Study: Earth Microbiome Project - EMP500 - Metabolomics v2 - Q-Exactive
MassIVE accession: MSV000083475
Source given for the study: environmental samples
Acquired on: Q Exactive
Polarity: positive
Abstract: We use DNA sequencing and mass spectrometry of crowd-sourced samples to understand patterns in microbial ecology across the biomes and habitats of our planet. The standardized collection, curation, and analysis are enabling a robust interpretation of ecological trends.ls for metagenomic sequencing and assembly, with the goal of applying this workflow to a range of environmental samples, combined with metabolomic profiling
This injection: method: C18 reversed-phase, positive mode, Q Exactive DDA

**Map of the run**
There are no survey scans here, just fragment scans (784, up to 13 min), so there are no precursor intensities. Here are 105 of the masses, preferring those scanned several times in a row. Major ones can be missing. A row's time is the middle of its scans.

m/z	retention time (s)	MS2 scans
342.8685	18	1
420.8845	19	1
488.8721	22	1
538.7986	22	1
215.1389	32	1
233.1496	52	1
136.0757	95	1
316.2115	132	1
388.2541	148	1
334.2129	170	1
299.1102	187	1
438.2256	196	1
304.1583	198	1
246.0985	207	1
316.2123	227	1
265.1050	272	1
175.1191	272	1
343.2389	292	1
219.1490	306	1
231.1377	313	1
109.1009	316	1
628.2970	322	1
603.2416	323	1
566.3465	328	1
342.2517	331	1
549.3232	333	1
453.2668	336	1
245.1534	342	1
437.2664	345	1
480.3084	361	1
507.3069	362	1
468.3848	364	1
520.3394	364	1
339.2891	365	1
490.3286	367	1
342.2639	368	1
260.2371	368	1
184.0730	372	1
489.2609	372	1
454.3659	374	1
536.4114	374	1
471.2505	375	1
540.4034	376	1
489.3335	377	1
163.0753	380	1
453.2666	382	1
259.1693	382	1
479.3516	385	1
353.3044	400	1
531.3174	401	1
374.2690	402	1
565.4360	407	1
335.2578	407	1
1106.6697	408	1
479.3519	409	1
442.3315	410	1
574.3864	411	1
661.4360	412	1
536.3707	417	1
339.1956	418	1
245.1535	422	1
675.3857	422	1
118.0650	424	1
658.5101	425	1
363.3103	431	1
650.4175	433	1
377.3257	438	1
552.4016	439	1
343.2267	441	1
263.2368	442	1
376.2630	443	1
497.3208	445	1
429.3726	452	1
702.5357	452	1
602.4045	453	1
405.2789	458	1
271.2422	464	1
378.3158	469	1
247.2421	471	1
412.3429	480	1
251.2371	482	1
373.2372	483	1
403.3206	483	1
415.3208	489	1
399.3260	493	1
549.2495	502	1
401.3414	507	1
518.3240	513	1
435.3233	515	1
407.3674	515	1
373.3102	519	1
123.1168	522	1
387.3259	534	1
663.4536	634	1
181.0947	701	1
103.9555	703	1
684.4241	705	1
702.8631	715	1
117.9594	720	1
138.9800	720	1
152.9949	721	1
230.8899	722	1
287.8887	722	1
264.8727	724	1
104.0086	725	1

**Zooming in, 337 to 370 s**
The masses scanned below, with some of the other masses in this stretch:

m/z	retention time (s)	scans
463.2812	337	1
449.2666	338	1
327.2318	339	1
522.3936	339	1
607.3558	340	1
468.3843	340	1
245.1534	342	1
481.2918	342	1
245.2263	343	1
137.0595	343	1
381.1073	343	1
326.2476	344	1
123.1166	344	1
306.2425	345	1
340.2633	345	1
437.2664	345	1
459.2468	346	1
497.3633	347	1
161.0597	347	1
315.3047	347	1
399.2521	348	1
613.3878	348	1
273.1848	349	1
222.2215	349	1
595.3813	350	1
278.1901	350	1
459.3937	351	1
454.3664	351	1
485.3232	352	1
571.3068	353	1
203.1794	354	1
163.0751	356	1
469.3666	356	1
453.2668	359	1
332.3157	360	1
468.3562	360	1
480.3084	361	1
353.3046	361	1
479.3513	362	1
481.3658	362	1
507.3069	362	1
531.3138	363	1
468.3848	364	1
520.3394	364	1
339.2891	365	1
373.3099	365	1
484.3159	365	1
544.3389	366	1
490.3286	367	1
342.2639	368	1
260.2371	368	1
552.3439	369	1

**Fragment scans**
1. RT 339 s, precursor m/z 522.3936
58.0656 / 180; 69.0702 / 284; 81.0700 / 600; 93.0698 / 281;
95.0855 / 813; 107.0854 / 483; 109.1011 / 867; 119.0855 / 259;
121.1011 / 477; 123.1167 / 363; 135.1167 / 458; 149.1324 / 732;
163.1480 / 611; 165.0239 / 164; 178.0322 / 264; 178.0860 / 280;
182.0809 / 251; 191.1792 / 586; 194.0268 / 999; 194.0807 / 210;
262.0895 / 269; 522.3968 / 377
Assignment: By mass alone: 163.1480 C12H19+, 149.1324 C11H17+, 123.1167 C9H15+, 119.0855 C9H11+, 109.1011 C8H13+, 107.0854 C8H11+, 95.0855 C7H11+, 93.0698 C7H9+, 81.0700 C6H9+, 69.0702 C5H9+, 58.0656 C3H8N+. Formula candidates: C26H56N3O5S+, score 0.12.

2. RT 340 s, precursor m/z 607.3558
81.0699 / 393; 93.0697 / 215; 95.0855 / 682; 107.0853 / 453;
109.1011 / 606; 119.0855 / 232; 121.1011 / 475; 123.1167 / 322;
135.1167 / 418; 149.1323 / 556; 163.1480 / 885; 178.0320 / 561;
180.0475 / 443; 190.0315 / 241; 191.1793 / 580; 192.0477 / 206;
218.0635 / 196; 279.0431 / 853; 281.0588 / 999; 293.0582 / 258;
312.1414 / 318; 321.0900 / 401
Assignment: By mass alone: 163.1480 C12H19+, 149.1323 C11H17+, 123.1167 C9H15+, 119.0855 C9H11+, 109.1011 C8H13+, 107.0853 C8H11+, 95.0855 C7H11+, 93.0697 C7H9+, 81.0699 C6H9+.

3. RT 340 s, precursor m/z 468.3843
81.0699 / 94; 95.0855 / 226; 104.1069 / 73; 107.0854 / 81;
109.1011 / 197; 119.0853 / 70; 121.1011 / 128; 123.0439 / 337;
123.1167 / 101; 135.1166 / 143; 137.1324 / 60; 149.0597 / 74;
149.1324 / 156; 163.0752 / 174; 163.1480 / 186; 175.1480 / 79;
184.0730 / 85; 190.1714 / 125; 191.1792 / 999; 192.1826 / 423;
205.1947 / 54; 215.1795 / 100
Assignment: By mass alone: 163.1480 C12H19+, 149.1324 C11H17+, 137.1324 C10H17+, 123.1167 C9H15+, 123.0439 C7H7O2+, 119.0853 C9H11+, 109.1011 C8H13+, 107.0854 C8H11+, 104.1069 C5H14NO+, 95.0855 C7H11+, 81.0699 C6H9+.

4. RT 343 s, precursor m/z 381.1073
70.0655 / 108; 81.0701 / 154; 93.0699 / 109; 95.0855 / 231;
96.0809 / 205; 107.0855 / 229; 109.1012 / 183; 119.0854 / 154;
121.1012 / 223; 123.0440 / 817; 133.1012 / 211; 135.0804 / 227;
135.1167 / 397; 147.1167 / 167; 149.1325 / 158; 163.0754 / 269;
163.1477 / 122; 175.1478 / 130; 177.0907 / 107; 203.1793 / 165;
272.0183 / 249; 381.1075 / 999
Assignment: By mass alone: 163.1477 C12H19+, 149.1325 C11H17+, 147.1167 C11H15+, 135.0804 C9H11O+, 133.1012 C10H13+, 123.0440 C7H7O2+, 119.0854 C9H11+, 109.1012 C8H13+, 107.0855 C8H11+, 96.0809 C6H10N+, 95.0855 C7H11+, 93.0699 C7H9+, 81.0701 C6H9+, 70.0655 C4H8N+. Formula candidates: C12H21N4O8S+, score 0.27; C20H17N2O6+, score 0.21.

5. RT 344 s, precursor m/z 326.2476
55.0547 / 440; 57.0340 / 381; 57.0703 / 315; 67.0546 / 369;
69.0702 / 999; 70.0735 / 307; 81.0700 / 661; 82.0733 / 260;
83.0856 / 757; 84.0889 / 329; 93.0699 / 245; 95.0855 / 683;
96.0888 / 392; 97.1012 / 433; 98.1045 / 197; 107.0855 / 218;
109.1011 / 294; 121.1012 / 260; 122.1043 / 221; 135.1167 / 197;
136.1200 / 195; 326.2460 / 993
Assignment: Tentative composition C22H32NO+. (p = 0.53).
Assigned peaks: m/z 55.0547 C4H7+; m/z 57.0340 C3H5O+; m/z 57.0703 C4H9+; m/z 67.0546 C5H7+; m/z 69.0702 C5H9+; m/z 81.0700 C6H9+; m/z 83.0856 C6H11+; m/z 93.0699 C7H9+; m/z 95.0855 C7H11+; m/z 97.1012 C7H13+; m/z 107.0855 C8H11+; m/z 109.1011 C8H13+; m/z 326.2460 C22H32NO+ (precursor)

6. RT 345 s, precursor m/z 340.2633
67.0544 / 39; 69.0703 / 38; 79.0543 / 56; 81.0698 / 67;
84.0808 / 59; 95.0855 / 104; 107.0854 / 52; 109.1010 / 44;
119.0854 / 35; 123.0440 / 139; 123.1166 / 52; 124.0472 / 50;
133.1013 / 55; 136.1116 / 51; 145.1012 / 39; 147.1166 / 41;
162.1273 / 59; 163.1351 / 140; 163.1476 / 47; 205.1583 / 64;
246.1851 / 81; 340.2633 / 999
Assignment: Tentative composition C23H34NO+. (p = 0.53).
Assigned peaks: m/z 67.0544 C5H7+; m/z 69.0703 C5H9+; m/z 79.0543 C6H7+; m/z 81.0698 C6H9+; m/z 84.0808 C5H10N+; m/z 95.0855 C7H11+; m/z 107.0854 C8H11+; m/z 109.1010 C8H13+; m/z 119.0854 C9H11+; m/z 123.1166 C9H15+; m/z 133.1013 C10H13+; m/z 136.1116 C9H14N+; m/z 145.1012 C11H13+; m/z 147.1166 C11H15+; m/z 162.1273 C11H16N+; m/z 163.1351 C11H17N+•; m/z 163.1476 C12H19+; m/z 205.1583 C14H21O+; m/z 246.1851 C16H24NO+; m/z 340.2633 C23H34NO+ (precursor)
Chance of each structure for C23H33NO [M+H]+: 0.35 CC12CCC3C(CC=C4C=C(N5CCCC5)CCC43C)C1CCC2=O; 0.04 [C-]#[N+]C(C)=C1CCC2C3CCC4=CC(C)(O)CCC4(C)C3CCC12C; 0.03 [C-]#[N+]C(C)=C1CCC2C3CC=C4CC(C)(O)CCC4(C)C3CCC12C; 0.58 not listed

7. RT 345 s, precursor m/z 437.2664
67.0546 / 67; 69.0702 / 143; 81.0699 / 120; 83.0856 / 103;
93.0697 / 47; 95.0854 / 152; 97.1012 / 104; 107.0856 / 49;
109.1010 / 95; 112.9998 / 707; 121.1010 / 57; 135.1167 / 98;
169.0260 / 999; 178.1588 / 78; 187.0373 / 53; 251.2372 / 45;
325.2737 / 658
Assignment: C21H42O7P+; most likely C21H41O7P as [M+H]+. No structure assigned. (p = 0.79). Likely class: Glycerophospholipids.
Assigned peaks: m/z 67.0546 C5H7+; m/z 69.0702 C5H9+; m/z 81.0699 C6H9+; m/z 83.0856 C6H11+; m/z 93.0697 C7H9+; m/z 95.0854 C7H11+; m/z 97.1012 C7H13+; m/z 107.0856 C8H11+; m/z 109.1010 C8H13+; m/z 112.9998 CH6O4P+; m/z 169.0260 C4H10O5P+; m/z 187.0373 C4H12O6P+; m/z 251.2372 C17H31O+; m/z 325.2737 C20H37O3+
Chance of each structure for C21H41O7P [M+H]+: 0.16 CCCCCCCC=CCCCCCCCC(=O)OCC(O)COP(=O)(O)OC (in silico); 0.84 not listed

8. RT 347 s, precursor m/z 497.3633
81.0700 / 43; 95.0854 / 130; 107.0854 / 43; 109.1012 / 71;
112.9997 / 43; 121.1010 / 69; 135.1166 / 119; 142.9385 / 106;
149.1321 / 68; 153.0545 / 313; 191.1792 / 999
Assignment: The ion is C32H49O4+. (p = 0.99).
Assigned peaks: m/z 81.0700 C6H9+; m/z 95.0854 C7H11+; m/z 107.0854 C8H11+; m/z 109.1012 C8H13+; m/z 149.1321 C11H17+; m/z 153.0545 C8H9O3+; m/z 191.1792 C14H23+

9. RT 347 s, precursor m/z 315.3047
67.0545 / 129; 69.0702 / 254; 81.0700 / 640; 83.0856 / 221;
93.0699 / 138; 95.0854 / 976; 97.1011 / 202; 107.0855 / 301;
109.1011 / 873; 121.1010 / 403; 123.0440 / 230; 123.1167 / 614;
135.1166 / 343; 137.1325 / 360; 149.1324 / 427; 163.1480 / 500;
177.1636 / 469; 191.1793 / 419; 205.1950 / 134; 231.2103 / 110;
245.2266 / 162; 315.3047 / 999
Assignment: The ion is C23H39+. (p = 0.99).
Assigned peaks: m/z 67.0545 C5H7+; m/z 69.0702 C5H9+; m/z 81.0700 C6H9+; m/z 83.0856 C6H11+; m/z 93.0699 C7H9+; m/z 95.0854 C7H11+; m/z 97.1011 C7H13+; m/z 107.0855 C8H11+; m/z 109.1011 C8H13+; m/z 123.1167 C9H15+; m/z 137.1325 C10H17+; m/z 149.1324 C11H17+; m/z 163.1480 C12H19+; m/z 177.1636 C13H21+; m/z 191.1793 C14H23+; m/z 205.1950 C15H25+; m/z 231.2103 C17H27+; m/z 245.2266 C18H29+; m/z 315.3047 C23H39+ (precursor)

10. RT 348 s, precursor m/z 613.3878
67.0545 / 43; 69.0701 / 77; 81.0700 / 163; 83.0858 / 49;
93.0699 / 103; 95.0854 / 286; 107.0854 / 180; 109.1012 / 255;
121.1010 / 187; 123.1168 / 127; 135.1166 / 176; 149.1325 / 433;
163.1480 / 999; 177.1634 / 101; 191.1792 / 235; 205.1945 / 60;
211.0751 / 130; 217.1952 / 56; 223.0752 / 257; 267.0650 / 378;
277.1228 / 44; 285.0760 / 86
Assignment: Formula candidates: C40H53O5+, score 0.76; C32H57N2O7S+, score 0.10. If right, neutral C40H52O5, [M+H]+. Under C40H53O5+: peaks explained: 285.0760 C16H13O5+, 277.1228 C19H17O2+, 267.0650 C16H11O4+, 223.0752 C15H11O2+, 217.1952 C16H25+, 211.0751 C14H11O2+, 205.1945 C15H25+, 191.1792 C14H23+, 177.1634 C13H21+, 163.1480 C12H19+, 149.1325 C11H17+, 123.1168 C9H15+, 109.1012 C8H13+, 107.0854 C8H11+, 95.0854 C7H11+, 93.0699 C7H9+, 83.0858 C6H11+, 81.0700 C6H9+, 69.0701 C5H9+, 67.0545 C5H7+.

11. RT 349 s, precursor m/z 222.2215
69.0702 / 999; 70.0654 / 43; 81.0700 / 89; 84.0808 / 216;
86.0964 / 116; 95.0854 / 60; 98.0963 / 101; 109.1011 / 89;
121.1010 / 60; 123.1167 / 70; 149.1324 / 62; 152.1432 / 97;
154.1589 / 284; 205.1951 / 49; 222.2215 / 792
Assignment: C15H28N+; most likely C15H27N as [M+H]+. No structure assigned. (p = 0.95). Likely class: Organonitrogen compounds.
Assigned peaks: m/z 69.0702 C5H9+; m/z 70.0654 C4H8N+; m/z 81.0700 C6H9+; m/z 84.0808 C5H10N+; m/z 86.0964 C5H12N+; m/z 95.0854 C7H11+; m/z 98.0963 C6H12N+; m/z 109.1011 C8H13+; m/z 123.1167 C9H15+; m/z 149.1324 C11H17+; m/z 152.1432 C10H18N+; m/z 154.1589 C10H20N+; m/z 205.1951 C15H25+; m/z 222.2215 C15H28N+ (precursor)
Chance of each structure for C15H27N [M+H]+: 0.30 3-methyl-N,N-bis(3-methylbut-2-enyl)but-2-en-1-amine, CC(C)=CCN(CC=C(C)C)CC=C(C)C; 0.70 not listed

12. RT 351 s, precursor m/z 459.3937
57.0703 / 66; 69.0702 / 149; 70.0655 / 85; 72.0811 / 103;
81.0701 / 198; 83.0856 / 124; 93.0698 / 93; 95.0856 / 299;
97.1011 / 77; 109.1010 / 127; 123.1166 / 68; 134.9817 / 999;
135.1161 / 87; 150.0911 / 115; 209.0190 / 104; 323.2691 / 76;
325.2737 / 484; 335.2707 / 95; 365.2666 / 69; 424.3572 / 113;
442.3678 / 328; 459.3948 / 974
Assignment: The ion is C29H51N2O2+. This scan alone may not settle the call.

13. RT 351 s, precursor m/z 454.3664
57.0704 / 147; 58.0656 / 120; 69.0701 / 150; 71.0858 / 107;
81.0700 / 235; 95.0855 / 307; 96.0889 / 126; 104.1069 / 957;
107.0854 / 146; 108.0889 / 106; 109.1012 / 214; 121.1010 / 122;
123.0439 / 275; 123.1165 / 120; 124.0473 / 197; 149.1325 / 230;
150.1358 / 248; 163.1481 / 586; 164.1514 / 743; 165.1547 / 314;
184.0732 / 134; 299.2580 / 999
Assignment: By mass alone: 163.1481 C12H19+, 149.1325 C11H17+, 123.1165 C9H15+, 123.0439 C7H7O2+, 109.1012 C8H13+, 107.0854 C8H11+, 104.1069 C5H14NO+, 95.0855 C7H11+, 81.0700 C6H9+, 71.0858 C5H11+, 69.0701 C5H9+, 58.0656 C3H8N+, 57.0704 C4H9+. Often a marker: 104.1069 (choline); isomers are possible.

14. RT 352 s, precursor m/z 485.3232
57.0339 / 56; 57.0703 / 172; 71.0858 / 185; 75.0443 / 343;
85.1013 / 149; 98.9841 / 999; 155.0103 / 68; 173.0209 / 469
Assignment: Lipid LPG O-17:0 (C23H49O8P, [M+H]+); chains and positions are not fixed. (p = 0.95).
Assigned peaks: m/z 57.0339 C3H5O+; m/z 57.0703 C4H9+; m/z 71.0858 C5H11+; m/z 75.0443 C3H7O2+; m/z 85.1013 C6H13+; m/z 98.9841 H4O4P+; m/z 155.0103 C3H8O5P+; m/z 173.0209 C3H10O6P+

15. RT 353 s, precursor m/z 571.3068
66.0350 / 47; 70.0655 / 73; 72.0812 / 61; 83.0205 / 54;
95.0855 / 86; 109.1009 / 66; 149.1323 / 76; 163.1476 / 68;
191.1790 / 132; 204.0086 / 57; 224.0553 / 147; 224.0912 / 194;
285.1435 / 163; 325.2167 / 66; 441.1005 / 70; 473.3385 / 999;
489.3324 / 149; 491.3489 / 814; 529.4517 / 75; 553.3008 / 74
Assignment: C31H48NaO6S+; most likely C31H48O6S as [M+Na]+. No structure assigned. (p = 0.92).
Assigned peaks: m/z 95.0855 C7H11+; m/z 109.1009 C8H13+; m/z 149.1323 C11H17+; m/z 163.1476 C12H19+; m/z 191.1790 C14H23+; m/z 473.3385 C31H46NaO2+; m/z 489.3324 C31H46NaO3+; m/z 491.3489 C31H48NaO3+
Chance of each structure for C31H48O6S [M+Na]+: 0.19 halisulfate 1, CC(=CCc1cc(O)ccc1O)CCCC(C)C(CC1C(C)=CCC2C(C)(C)CCCC12C)OS(=O)(=O)O; 0.81 not listed

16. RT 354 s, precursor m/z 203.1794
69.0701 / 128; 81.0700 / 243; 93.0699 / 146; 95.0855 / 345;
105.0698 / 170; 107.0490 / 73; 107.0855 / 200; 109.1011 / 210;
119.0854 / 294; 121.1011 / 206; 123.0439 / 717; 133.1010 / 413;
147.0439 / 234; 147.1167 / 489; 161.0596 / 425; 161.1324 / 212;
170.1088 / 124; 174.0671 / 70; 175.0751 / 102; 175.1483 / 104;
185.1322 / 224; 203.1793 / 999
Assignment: The ion is C15H23+. Possibly formed in the source. (p = 0.98).
Assigned peaks: m/z 69.0701 C5H9+; m/z 81.0700 C6H9+; m/z 93.0699 C7H9+; m/z 95.0855 C7H11+; m/z 105.0698 C8H9+; m/z 107.0855 C8H11+; m/z 109.1011 C8H13+; m/z 119.0854 C9H11+; m/z 133.1010 C10H13+; m/z 147.1167 C11H15+; m/z 161.1324 C12H17+; m/z 175.1483 C13H19+; m/z 203.1793 C15H23+ (precursor)

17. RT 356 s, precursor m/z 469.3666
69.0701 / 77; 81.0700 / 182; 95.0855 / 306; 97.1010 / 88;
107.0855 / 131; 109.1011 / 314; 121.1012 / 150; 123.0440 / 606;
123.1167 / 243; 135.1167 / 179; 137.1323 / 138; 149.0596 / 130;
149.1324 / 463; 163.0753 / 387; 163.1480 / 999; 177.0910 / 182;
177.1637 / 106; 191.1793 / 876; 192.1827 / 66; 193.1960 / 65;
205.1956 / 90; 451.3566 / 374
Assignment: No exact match. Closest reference: Allobetulin, CC1(C)CCC23CCC4(C)C(CCC5C6(C)CCC(O)C(C)(C)C6CCC54C)C2C1OC3 ([M+H-H2O]+ 425.3778), shifted by +43.9898 (+CO2). That gives C31H49O3+. Probably a carboxyl group added; the site is not known. The scaffold is a hypothesis.
Assigned peaks: m/z 69.0701 C5H9+; m/z 81.0700 C6H9+; m/z 95.0855 C7H11+; m/z 97.1010 C7H13+; m/z 107.0855 C8H11+; m/z 109.1011 C8H13+; m/z 123.0440 C7H7O2+; m/z 123.1167 C9H15+; m/z 137.1323 C10H17+; m/z 149.0596 C9H9O2+; m/z 149.1324 C11H17+; m/z 163.0753 C10H11O2+; m/z 163.1480 C12H19+; m/z 177.0910 C11H13O2+; m/z 177.1637 C13H21+; m/z 191.1793 C14H23+; m/z 205.1956 C15H25+; m/z 451.3566 C31H47O2+

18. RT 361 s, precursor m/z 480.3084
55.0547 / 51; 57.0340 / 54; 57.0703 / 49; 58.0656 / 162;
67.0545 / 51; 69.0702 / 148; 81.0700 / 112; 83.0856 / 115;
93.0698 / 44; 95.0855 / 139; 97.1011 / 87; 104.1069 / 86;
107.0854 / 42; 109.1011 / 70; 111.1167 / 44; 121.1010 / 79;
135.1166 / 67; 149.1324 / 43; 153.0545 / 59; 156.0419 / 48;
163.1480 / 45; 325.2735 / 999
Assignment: C23H47NO7P+; most likely C23H46NO7P as [M+H]+. No structure assigned. (p = 0.99). Likely class: Glycerophospholipids.
Assigned peaks: m/z 55.0547 C4H7+; m/z 57.0340 C3H5O+; m/z 57.0703 C4H9+; m/z 58.0656 C3H8N+; m/z 67.0545 C5H7+; m/z 69.0702 C5H9+; m/z 81.0700 C6H9+; m/z 83.0856 C6H11+; m/z 93.0698 C7H9+; m/z 95.0855 C7H11+; m/z 97.1011 C7H13+; m/z 104.1069 C5H14NO+; m/z 107.0854 C8H11+; m/z 109.1011 C8H13+; m/z 111.1167 C8H15+; m/z 149.1324 C11H17+; m/z 153.0545 C8H9O3+; m/z 156.0419 C3H11NO4P+; m/z 163.1480 C12H19+; m/z 325.2735 C20H37O3+
Chance of each structure for C23H46NO7P [M+H]+: 0.11 CCCCCCCC=CCCCCCCCC(=O)OCC(O)COP(=O)(O)OCCNC (in silico); 0.03 CCCCCCC1CC1CCCCCCCC(=O)OCC(O)COP(=O)(O)OCCNC (in silico); 0.86 not listed

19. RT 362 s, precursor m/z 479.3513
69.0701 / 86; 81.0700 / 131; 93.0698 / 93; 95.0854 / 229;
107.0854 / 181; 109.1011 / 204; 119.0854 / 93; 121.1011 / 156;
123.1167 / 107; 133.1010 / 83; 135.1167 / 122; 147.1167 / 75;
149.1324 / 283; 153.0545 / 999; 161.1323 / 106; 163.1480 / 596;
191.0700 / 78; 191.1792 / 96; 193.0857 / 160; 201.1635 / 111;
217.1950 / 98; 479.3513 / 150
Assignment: The ion is C32H47O3+. (p = 0.99). Likely class: Prenol lipids.
Assigned peaks: m/z 69.0701 C5H9+; m/z 81.0700 C6H9+; m/z 93.0698 C7H9+; m/z 95.0854 C7H11+; m/z 107.0854 C8H11+; m/z 109.1011 C8H13+; m/z 119.0854 C9H11+; m/z 123.1167 C9H15+; m/z 133.1010 C10H13+; m/z 147.1167 C11H15+; m/z 149.1324 C11H17+; m/z 153.0545 C8H9O3+; m/z 161.1323 C12H17+; m/z 163.1480 C12H19+; m/z 191.0700 C11H11O3+; m/z 191.1792 C14H23+; m/z 193.0857 C11H13O3+; m/z 201.1635 C15H21+; m/z 217.1950 C16H25+; m/z 479.3513 C32H47O3+ (precursor)

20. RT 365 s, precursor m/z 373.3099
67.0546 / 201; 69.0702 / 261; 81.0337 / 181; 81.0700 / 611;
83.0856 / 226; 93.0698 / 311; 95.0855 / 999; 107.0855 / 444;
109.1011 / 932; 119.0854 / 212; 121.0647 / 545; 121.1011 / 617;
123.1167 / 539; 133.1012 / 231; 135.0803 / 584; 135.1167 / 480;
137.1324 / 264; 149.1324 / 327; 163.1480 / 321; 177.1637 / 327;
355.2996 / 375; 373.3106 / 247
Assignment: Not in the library, but it fragments like 11-oxo-alpha-amyrin (CC1CCC2(C)CCC3(C)C(=CC(=O)C4C5(C)CCC(O)C(C)(C)C5CCC43C)C2C1C) offset by -68.0626 = -C5H8. That gives C25H40O2 ([M+H]+). Suggests a prenyl unit removed. The formula is firmer than the structure.
Assigned peaks: m/z 67.0546 C5H7+; m/z 69.0702 C5H9+; m/z 81.0337 C5H5O+; m/z 81.0700 C6H9+; m/z 83.0856 C6H11+; m/z 93.0698 C7H9+; m/z 95.0855 C7H11+; m/z 107.0855 C8H11+; m/z 109.1011 C8H13+; m/z 119.0854 C9H11+; m/z 123.1167 C9H15+; m/z 133.1012 C10H13+; m/z 135.0803 C9H11O+; m/z 137.1324 C10H17+; m/z 149.1324 C11H17+; m/z 163.1480 C12H19+; m/z 177.1637 C13H21+; m/z 373.3106 C25H41O2+ (precursor)

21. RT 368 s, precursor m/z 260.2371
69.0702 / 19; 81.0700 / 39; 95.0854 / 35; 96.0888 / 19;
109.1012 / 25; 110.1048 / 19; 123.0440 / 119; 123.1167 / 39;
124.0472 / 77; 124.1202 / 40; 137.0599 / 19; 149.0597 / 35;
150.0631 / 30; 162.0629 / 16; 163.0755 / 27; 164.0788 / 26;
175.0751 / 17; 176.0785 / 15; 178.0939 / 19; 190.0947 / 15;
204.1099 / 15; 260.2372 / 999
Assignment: Tentative composition C18H30N+. This ion alone may not settle the call.

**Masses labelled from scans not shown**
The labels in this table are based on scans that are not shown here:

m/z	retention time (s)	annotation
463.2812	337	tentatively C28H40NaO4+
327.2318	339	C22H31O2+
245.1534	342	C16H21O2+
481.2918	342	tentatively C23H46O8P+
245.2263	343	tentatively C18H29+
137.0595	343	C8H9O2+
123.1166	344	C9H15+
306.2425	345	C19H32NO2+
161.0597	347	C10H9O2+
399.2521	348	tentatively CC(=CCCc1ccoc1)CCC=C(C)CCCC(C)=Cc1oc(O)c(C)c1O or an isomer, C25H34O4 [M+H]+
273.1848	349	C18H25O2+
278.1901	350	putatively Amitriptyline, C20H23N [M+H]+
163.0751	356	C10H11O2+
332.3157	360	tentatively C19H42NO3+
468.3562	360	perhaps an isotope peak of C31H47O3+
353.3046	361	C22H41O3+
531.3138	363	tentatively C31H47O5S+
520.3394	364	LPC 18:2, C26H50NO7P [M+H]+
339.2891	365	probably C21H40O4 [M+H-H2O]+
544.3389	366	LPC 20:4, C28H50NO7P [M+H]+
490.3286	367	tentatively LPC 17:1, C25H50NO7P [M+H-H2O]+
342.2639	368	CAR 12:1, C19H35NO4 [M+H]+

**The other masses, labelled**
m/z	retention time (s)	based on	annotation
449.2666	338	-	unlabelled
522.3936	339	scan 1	unlabelled
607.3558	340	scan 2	unlabelled
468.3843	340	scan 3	unlabelled
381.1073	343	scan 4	unlabelled
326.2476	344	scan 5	tentatively C22H32NO+
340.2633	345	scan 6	tentatively C23H34NO+
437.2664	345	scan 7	probably C21H41O7P [M+H]+
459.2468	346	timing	probably [M+Na]+ of the molecule that gives 437.2664 (C21H41O7P)
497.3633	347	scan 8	C32H49O4+
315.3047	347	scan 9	C23H39+
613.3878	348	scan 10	unlabelled
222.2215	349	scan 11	probably C15H27N [M+H]+
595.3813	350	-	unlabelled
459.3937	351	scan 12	probably C29H51N2O2+
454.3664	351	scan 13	unlabelled
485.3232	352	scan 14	LPG O-17:0, C23H49O8P [M+H]+
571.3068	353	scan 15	probably C31H48O6S [M+Na]+
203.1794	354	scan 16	C15H23+
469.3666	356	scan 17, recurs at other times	C31H49O3+ (perhaps background, or a peak's tail)
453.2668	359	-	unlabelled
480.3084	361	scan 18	probably C23H46NO7P [M+H]+
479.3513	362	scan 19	C32H47O3+
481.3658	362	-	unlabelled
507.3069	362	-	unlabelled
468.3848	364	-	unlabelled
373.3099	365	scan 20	probably C25H40O2 [M+H]+
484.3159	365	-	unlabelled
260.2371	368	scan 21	tentatively C18H30N+
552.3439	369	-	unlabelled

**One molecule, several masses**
- At 345 s, 2 masses probably come from one molecule, C21H41O7P: 437.2664 [M+H]+ and 459.2468 [M+Na]+.